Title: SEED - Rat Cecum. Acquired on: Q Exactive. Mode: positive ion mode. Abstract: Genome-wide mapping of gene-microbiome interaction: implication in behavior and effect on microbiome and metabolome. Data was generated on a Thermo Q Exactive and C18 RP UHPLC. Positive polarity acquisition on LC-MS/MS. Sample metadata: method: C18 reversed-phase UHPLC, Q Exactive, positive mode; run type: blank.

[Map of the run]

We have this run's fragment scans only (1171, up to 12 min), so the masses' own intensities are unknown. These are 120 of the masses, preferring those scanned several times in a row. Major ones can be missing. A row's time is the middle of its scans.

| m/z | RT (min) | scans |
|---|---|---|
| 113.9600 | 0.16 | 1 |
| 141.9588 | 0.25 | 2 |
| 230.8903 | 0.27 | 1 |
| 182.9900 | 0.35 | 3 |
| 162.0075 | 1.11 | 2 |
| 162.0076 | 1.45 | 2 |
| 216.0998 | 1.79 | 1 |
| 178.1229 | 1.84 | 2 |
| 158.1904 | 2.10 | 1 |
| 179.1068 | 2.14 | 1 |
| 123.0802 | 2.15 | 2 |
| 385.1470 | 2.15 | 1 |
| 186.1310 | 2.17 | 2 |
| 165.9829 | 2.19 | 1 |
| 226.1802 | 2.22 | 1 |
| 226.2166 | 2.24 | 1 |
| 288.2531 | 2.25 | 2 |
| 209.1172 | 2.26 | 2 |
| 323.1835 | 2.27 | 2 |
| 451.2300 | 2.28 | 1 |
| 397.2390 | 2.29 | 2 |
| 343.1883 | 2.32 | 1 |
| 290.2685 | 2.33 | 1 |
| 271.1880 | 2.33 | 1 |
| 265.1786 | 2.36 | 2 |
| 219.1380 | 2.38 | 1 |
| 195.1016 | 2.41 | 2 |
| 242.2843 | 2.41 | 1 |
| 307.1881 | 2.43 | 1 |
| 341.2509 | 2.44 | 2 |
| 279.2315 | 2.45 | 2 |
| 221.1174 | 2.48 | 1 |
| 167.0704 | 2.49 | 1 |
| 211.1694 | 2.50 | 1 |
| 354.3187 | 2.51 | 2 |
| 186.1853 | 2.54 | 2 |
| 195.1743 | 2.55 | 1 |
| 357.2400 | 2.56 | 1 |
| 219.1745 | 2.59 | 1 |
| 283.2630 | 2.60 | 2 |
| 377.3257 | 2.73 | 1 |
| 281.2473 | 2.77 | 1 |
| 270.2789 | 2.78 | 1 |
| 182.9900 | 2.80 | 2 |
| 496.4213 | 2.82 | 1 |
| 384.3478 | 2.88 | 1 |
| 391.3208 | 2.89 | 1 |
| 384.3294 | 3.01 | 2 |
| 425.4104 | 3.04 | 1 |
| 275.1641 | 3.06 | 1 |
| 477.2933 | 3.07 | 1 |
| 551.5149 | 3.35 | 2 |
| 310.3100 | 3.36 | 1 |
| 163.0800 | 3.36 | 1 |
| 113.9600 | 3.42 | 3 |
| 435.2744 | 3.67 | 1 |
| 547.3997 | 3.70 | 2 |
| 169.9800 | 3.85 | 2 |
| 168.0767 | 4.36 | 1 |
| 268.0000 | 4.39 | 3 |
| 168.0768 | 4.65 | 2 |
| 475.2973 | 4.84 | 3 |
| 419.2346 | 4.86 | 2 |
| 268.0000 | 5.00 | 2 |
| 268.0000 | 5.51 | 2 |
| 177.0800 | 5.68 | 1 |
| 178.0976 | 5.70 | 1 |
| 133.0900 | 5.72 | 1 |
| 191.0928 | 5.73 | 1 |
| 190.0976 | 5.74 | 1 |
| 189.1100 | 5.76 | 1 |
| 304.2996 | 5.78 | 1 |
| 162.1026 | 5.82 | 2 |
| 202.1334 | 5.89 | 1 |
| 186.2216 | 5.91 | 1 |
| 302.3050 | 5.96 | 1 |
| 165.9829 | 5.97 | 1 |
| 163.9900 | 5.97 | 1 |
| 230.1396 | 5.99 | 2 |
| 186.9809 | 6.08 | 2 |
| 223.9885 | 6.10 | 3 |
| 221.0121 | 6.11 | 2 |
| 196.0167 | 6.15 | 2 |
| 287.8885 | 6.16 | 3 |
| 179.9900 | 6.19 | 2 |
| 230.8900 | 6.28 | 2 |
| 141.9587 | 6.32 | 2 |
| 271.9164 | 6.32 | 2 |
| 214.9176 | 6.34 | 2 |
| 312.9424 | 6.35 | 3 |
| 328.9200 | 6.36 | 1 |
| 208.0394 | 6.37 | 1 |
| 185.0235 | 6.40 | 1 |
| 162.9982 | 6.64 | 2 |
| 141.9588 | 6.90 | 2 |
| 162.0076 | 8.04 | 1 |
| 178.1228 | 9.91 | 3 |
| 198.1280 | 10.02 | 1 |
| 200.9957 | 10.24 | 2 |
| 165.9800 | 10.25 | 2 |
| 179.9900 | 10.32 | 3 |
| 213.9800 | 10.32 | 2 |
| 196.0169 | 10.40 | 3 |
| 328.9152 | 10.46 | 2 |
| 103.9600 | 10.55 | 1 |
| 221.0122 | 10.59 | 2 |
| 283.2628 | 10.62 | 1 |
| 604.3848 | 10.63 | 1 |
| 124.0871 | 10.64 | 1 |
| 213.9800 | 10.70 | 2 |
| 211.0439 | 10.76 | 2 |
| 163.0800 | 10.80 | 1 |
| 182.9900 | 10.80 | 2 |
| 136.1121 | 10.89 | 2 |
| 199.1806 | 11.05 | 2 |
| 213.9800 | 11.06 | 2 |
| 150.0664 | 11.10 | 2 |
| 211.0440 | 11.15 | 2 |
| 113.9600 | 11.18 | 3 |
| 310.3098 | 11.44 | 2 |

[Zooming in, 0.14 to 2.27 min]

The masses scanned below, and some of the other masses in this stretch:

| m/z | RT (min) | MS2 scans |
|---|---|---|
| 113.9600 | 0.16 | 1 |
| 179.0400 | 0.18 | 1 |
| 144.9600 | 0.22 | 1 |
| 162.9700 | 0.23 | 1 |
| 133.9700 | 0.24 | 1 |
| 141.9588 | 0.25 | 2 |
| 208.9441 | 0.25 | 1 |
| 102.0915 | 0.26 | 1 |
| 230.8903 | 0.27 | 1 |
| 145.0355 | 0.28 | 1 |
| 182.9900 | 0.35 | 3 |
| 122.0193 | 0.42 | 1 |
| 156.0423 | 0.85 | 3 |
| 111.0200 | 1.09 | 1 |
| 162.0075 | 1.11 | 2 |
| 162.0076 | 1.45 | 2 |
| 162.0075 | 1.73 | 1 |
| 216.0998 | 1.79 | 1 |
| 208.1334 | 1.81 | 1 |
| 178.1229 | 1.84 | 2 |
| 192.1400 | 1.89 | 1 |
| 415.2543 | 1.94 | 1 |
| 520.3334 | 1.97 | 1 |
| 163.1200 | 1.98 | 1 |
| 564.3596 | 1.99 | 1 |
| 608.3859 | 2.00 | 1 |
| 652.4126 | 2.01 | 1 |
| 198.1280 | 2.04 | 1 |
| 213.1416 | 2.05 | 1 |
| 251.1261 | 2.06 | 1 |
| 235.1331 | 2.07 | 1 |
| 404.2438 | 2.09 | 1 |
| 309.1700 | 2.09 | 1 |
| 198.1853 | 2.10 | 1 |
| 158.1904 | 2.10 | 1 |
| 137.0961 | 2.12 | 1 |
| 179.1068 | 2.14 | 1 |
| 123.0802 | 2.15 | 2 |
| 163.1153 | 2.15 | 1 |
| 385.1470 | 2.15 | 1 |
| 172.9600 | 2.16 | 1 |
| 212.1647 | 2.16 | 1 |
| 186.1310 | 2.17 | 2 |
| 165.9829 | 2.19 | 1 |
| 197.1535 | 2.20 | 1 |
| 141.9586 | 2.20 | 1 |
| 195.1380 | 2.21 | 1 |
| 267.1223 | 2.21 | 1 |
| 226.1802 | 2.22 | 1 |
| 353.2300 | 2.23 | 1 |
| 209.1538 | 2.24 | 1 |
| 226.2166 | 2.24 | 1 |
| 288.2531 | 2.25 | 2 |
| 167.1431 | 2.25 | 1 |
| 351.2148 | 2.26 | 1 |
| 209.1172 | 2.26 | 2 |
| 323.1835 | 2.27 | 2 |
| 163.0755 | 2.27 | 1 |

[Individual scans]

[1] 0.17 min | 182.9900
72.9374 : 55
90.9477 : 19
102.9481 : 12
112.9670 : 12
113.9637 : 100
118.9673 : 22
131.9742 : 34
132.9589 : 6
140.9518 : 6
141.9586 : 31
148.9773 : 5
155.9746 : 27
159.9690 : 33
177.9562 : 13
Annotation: Reads as inorganic or metal-containing ion.

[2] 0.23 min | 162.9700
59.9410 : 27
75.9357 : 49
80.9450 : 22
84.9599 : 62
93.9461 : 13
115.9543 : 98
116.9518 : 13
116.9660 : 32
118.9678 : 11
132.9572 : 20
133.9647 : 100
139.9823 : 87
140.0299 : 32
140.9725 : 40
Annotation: Reads as inorganic or metal-containing ion.

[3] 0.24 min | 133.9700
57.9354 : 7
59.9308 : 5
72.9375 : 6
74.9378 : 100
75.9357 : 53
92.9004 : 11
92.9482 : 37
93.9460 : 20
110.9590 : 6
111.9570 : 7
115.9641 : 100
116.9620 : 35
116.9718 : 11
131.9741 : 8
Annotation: Reads as inorganic or metal-containing ion.

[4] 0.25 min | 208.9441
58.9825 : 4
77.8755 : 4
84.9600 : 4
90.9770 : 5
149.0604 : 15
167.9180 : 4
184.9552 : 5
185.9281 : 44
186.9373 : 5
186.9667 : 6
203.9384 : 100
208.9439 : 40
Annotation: Reads as inorganic or metal-containing ion.

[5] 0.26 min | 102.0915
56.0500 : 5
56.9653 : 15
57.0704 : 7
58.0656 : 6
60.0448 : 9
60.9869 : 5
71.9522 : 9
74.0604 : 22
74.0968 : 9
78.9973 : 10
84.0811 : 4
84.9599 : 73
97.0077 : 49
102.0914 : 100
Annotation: Mass differences fit CO to 74.0968, C2H4 to 74.0604, C3H6 to 60.0448. Assigned ions: 74.0968 C4H12N+, 74.0604 C3H8NO+, 60.0448 C2H6NO+, 57.0704 C4H9+. The ion is C5H12NO+.

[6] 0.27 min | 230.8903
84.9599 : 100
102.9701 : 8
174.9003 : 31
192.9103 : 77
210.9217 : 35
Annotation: Reads as inorganic or metal-containing ion.

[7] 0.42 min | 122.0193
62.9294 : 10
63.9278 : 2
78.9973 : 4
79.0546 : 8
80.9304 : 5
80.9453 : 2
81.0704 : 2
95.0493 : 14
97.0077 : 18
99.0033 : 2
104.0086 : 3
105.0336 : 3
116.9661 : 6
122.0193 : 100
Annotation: Mass differences fit H2O to 104.0086. No formula scored well. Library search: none.

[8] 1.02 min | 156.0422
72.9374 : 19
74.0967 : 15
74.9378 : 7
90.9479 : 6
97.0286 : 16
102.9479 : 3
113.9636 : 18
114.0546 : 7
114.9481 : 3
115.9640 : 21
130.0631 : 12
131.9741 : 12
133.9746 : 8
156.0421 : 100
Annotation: Reads as inorganic or metal-containing ion.

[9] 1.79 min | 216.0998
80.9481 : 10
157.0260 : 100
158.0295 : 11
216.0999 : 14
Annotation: The ion is C11H15NNaO2+. This ion alone may not settle the call.

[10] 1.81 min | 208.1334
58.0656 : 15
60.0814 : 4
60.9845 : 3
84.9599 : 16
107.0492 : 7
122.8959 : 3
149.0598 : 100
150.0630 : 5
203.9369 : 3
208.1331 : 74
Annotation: Fragments: 149.0598 C9H9O2+, 107.0492 C7H7O+, 58.0656 C3H8N+. The ion is C12H18NO2+.

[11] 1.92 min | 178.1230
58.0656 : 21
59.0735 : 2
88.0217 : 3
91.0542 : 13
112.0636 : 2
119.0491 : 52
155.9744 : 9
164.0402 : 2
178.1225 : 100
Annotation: Fragment formulas: 119.0491 C8H7O+, 91.0542 C7H7+, 58.0656 C3H8N+. The ion is C11H16NO+.
Structure candidates for C11H16NO [M]+, most likely first:
  (3-formylphenyl)methyl-trimethylazanium, C[N+](C)(C)Cc1cccc(C=O)c1: 18%
  (2-formylphenyl)methyl-trimethylazanium, C[N+](C)(C)Cc1ccccc1C=O: 18%
  trimethyl(phenacyl)azanium, C[N+](C)(C)CC(=O)c1ccccc1: 16%
  (4-formylphenyl)methyl-trimethylazanium, C[N+](C)(C)Cc1ccc(C=O)cc1: 4%
  something else: 44%

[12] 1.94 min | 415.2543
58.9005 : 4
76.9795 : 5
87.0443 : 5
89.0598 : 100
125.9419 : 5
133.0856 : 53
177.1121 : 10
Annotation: Assigned ions: 177.1121 C8H17O4+, 133.0856 C6H13O3+, 89.0598 C4H9O2+. [M+H]+ of C18H38O10: Nonaethylene glycol, OCCOCCOCCOCCOCCOCCOCCOCCOCCO.
Structure candidates for C18H38O10 [M+H]+, most likely first:
  Nonaethylene glycol, OCCOCCOCCOCCOCCOCCOCCOCCOCCO: 92%
  something else: 8%

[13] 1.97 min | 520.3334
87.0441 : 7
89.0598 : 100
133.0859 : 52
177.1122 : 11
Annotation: Fragments: 177.1122 C8H17O4+, 133.0859 C6H13O3+, 89.0598 C4H9O2+, 87.0441 C4H7O2+. C22H46O12, seen as [M+NH4]+. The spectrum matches undecaethylene glycol, OCCOCCOCCOCCOCCOCCOCCOCCOCCOCCOCCO (MSI level 2).

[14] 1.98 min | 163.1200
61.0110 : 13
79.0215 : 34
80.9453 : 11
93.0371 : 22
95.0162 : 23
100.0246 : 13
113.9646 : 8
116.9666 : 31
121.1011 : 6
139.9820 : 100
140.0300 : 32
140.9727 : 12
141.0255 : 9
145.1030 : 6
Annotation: No formula scored well. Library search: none.

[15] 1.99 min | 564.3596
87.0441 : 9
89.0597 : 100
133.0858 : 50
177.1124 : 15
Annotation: Assigned ions: 177.1124 C8H17O4+, 133.0858 C6H13O3+, 89.0597 C4H9O2+. Formula C24H50O13, ion [M+NH4]+. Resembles dodecaethylene glycol (OCCOCCOCCOCCOCCOCCOCCOCCOCCOCCOCCOCCO) but not peak for peak; possibly an isomer. Compound class: Organic oxygen compounds / Organooxygen compounds.

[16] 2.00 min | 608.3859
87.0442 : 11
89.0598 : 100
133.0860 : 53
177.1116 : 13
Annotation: Fragment formulas: 133.0860 C6H13O3+, 89.0598 C4H9O2+. [M+NH4]+ of C26H54O14: HO-PEG13-OH, OCCOCCOCCOCCOCCOCCOCCOCCOCCOCCOCCOCCOCCO.
Structure candidates for C26H54O14 [M+NH4]+, most likely first:
  HO-PEG13-OH, OCCOCCOCCOCCOCCOCCOCCOCCOCCOCCOCCOCCOCCO: 97%
  something else: 3%

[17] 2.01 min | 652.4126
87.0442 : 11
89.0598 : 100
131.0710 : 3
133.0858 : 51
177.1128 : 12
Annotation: Fragment formulas: 177.1128 C8H17O4+, 133.0858 C6H13O3+, 89.0598 C4H9O2+. Likely HO-PEG14-OH, OCCOCCOCCOCCOCCOCCOCCOCCOCCOCCOCCOCCOCCOCCO (C28H58O15, [M+NH4]+). Class: Organooxygen compounds.
Structure candidates for C28H58O15 [M+NH4]+, most likely first:
  HO-PEG14-OH, OCCOCCOCCOCCOCCOCCOCCOCCOCCOCCOCCOCCOCCOCCO: 86%
  something else: 14%

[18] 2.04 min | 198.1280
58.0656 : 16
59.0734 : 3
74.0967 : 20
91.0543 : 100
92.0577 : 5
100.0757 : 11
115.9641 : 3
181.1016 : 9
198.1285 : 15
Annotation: Peaks explained: 181.1016 C14H13+, 91.0543 C7H7+, 58.0656 C3H8N+. The ion is C14H16N+. Class: Benzene and substituted derivatives.

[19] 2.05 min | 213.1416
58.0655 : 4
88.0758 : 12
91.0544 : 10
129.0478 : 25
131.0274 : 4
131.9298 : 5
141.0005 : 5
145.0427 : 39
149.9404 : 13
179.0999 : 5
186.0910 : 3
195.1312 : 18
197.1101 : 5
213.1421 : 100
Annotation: Reads as inorganic or metal-containing ion. This scan alone may not settle the call.

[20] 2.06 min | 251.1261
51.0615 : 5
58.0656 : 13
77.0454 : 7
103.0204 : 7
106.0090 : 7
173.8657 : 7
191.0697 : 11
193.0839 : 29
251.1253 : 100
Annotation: Ion formula probably C12H20NaO4+. This ion alone may not settle the call.

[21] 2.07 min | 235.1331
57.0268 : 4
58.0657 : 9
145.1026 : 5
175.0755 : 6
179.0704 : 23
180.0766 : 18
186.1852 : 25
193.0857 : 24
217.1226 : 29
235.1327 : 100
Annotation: Mass differences fit H2O to 217.1226, C3H6 to 193.0857, C4H8 to 179.0704. Fragment formulas: 217.1226 C14H17O2+, 193.0857 C11H13O3+, 179.0704 C10H11O3+, 175.0755 C11H11O2+. Ion formula probably C14H19O3+.

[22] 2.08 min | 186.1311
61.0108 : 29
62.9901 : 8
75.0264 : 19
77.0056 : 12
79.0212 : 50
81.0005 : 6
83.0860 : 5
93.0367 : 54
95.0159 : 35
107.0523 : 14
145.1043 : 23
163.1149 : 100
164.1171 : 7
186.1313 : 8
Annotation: Ion formula probably C10H20NS+. This scan alone may not settle the call. Some main peaks are unassigned, so the spectrum may be mixed.

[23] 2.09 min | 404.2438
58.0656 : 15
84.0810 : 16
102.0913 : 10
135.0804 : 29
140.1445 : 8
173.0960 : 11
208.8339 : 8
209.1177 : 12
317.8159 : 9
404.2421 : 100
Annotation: Peaks explained: 209.1177 C12H17O3+, 173.0960 C12H13O+, 135.0804 C9H11O+, 102.0913 C5H12NO+, 84.0810 C5H10N+, 58.0656 C3H8N+. C23H34NO5+; most likely C23H33NO5 as [M+H]+. No structure assigned. Class: Benzene and substituted derivatives.
Structure candidates for C23H33NO5 [M+H]+, most likely first:
  CN(C)CC(O)COc1ccc(C(C)(C)c2ccc(OCC(O)CO)cc2)cc1 (in silico): 17%
  CCNCC(O)COc1ccc(C(C)(C)c2ccc(OCC(O)CO)cc2)cc1 (in silico): 6%
  something else: 77%

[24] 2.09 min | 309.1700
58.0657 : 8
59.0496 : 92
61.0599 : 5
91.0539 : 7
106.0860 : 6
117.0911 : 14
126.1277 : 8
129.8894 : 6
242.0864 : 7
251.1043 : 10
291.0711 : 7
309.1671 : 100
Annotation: No formula scored well. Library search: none.

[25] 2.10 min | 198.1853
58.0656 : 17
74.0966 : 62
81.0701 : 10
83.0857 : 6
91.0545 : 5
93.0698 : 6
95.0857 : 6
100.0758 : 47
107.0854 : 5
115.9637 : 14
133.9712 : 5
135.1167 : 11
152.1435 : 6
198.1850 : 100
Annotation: Mass differences fit C2H6O to 152.1435. Assigned ions: 152.1435 C10H18N+, 135.1167 C10H15+, 100.0758 C5H10NO+, 81.0701 C6H9+, 74.0966 C4H12N+, 58.0656 C3H8N+. C12H24NO+; most likely C12H23NO as [M+H]+. No structure assigned.
Structure candidates for C12H23NO [M+H]+, most likely first:
  Azacyclotridecan-2-one, O=C1CCCCCCCCCCCN1: 14%
  something else: 86%

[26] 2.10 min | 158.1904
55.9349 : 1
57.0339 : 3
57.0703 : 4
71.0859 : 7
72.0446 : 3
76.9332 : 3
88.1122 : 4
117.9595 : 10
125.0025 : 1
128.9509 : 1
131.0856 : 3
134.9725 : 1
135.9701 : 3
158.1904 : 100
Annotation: Assigned ions: 88.1122 C5H14N+, 71.0859 C5H11+, 57.0703 C4H9+. The ion is C10H24N+.

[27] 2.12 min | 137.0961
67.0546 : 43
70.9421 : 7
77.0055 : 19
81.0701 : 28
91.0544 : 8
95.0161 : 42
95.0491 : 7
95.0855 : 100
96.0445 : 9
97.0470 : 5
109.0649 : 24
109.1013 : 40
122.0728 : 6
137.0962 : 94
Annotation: Assigned product ions: 95.0855 C7H11+, 67.0546 C5H7+. The ion is C9H13O+.
Structure candidates for C9H12O [M+H]+, most likely first:
  4-Ethyl-2-methylphenol, CCc1ccc(O)c(C)c1: 5%
  2-Ethyl-6-methylphenol, CCc1cccc(C)c1O: 4%
  Cc1ccc(C(C)O)cc1: 4%
  2-Ethyl-4-methylphenol, CCc1cc(C)ccc1O: 3%
  something else: 84%

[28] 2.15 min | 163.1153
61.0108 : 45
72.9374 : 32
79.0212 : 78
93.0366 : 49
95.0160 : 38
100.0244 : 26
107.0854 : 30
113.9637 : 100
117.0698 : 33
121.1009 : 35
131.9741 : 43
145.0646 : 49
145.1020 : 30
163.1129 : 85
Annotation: No formula scored well. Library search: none.

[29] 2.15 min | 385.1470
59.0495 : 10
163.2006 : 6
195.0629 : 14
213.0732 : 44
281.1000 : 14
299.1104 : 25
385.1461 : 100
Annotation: Assigned product ions: 299.1104 C12H20NaO7+, 281.1000 C12H18NaO6+, 213.0732 C8H14NaO5+, 195.0629 C8H12NaO4+. Likely CC(O)CC(=O)OC(C)CC(=O)OC(C)CC(=O)OC(C)CC(=O)O (C16H26O9, [M+Na]+). Class: Carboxylic acids and derivatives.
Structure candidates for C16H26O9 [M+Na]+, most likely first:
  CC(O)CC(=O)OC(C)CC(=O)OC(C)CC(=O)OC(C)CC(=O)O: 77%
  something else: 23%

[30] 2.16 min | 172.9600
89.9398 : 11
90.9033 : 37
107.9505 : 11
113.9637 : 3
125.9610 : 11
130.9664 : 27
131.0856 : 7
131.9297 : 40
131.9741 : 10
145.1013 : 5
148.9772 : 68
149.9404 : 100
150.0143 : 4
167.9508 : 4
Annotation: Reads as inorganic or metal-containing ion.

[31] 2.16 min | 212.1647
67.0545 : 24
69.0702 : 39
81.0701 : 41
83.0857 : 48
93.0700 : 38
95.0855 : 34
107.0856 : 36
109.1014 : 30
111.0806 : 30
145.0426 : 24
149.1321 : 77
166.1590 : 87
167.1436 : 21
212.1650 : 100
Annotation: Fragment formulas: 166.1590 C11H20N+, 149.1321 C11H17+. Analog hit: Dodecanedioic acid | O=C(O)CCCCCCCCCCC(=O)O | [M+H-H2O]+ | delta -0.9840 | +HN -O. 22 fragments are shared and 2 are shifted. That gives C12H22NO2+. Treat the relationship as a lead only.

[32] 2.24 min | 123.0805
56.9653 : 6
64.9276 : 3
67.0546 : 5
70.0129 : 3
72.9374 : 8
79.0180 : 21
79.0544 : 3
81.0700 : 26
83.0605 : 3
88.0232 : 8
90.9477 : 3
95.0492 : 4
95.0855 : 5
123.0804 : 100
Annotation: Assigned product ions: 81.0700 C6H9+, 79.0180 C5H3O+. C8H11O+; most likely C8H10O as [M+H]+. No structure assigned.

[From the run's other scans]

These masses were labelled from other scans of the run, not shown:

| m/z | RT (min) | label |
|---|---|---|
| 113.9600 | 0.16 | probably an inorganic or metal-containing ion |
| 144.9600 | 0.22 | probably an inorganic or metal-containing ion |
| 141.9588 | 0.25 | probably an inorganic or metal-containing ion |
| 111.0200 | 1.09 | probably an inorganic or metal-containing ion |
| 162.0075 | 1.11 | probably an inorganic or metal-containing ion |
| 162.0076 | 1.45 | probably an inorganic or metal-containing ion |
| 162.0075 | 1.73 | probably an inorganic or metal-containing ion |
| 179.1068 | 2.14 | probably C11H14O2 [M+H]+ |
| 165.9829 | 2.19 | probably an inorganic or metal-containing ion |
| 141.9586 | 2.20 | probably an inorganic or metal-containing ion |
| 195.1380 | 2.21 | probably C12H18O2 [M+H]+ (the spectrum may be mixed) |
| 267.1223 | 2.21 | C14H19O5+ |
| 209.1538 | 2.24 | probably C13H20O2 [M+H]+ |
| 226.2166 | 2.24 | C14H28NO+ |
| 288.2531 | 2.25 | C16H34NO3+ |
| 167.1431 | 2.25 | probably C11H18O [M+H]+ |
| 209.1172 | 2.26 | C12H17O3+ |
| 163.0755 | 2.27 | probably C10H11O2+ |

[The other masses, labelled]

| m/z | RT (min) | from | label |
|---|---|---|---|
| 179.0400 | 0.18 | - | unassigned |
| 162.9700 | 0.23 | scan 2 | probably an inorganic or metal-containing ion |
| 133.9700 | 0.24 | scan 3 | probably an inorganic or metal-containing ion |
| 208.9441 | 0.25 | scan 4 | probably an inorganic or metal-containing ion |
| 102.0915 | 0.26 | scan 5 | probably C5H12NO+ |
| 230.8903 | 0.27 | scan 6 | probably an inorganic or metal-containing ion |
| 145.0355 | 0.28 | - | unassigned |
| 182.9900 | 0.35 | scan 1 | probably an inorganic or metal-containing ion |
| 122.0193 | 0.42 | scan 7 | unassigned |
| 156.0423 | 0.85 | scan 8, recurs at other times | probably an inorganic or metal-containing ion (perhaps background, or a peak's tail) |
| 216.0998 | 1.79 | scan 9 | probably C11H15NNaO2+ |
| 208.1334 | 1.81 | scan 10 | C12H18NO2+ |
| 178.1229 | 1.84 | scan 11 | C11H16NO+ |
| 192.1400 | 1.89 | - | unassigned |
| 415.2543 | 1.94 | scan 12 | Nonaethylene glycol, C18H38O10 [M+H]+, usually a lab contaminant |
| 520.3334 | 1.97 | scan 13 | putatively undecaethylene glycol, C22H46O12 [M+NH4]+, usually a lab contaminant |
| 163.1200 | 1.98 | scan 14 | unassigned |
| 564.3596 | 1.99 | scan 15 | tentatively dodecaethylene glycol or an isomer, C24H50O13 [M+NH4]+, usually a lab contaminant |
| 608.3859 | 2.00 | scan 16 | HO-PEG13-OH, C26H54O14 [M+NH4]+, usually a lab contaminant |
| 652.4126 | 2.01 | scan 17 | likely HO-PEG14-OH, C28H58O15 [M+NH4]+, usually a lab contaminant |
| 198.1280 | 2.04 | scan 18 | C14H16N+ |
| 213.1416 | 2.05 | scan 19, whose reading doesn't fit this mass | unassigned |
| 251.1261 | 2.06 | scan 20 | tentatively C12H20NaO4+ |
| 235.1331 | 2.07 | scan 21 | tentatively C14H19O3+ |
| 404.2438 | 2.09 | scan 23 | probably C23H33NO5 [M+H]+ |
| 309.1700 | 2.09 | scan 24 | unassigned |
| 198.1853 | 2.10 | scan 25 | probably C12H23NO [M+H]+ |
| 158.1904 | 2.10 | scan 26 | probably C10H24N+ |
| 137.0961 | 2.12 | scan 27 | C9H13O+ |
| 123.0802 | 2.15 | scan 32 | probably C8H10O [M+H]+ |
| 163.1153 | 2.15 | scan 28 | unassigned |
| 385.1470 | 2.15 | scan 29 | likely CC(O)CC(=O)OC(C)CC(=O)OC(C)CC(=O)OC(C)CC(=O)O, C16H26O9 [M+Na]+ |
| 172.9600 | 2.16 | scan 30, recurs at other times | probably an inorganic or metal-containing ion (perhaps background, or a peak's tail) |
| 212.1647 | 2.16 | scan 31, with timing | probably [M+NH4]+ of the molecule that gives 195.1380 (C12H18O2) |
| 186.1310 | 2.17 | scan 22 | tentatively C10H20NS+ (the spectrum may be mixed) |
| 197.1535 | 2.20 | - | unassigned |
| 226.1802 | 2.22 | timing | probably [M+NH4]+ of the molecule that gives 209.1538 (C13H20O2) |
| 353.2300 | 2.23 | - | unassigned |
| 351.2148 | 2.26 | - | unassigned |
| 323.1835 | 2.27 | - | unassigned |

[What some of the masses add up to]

- At 2.21 min, 2 masses probably come from one molecule, C12H18O2: 195.1380 [M+H]+ and 212.1647 [M+NH4]+.
- At 2.24 min, 2 masses probably come from one molecule, C13H20O2: 209.1538 [M+H]+ and 226.1802 [M+NH4]+.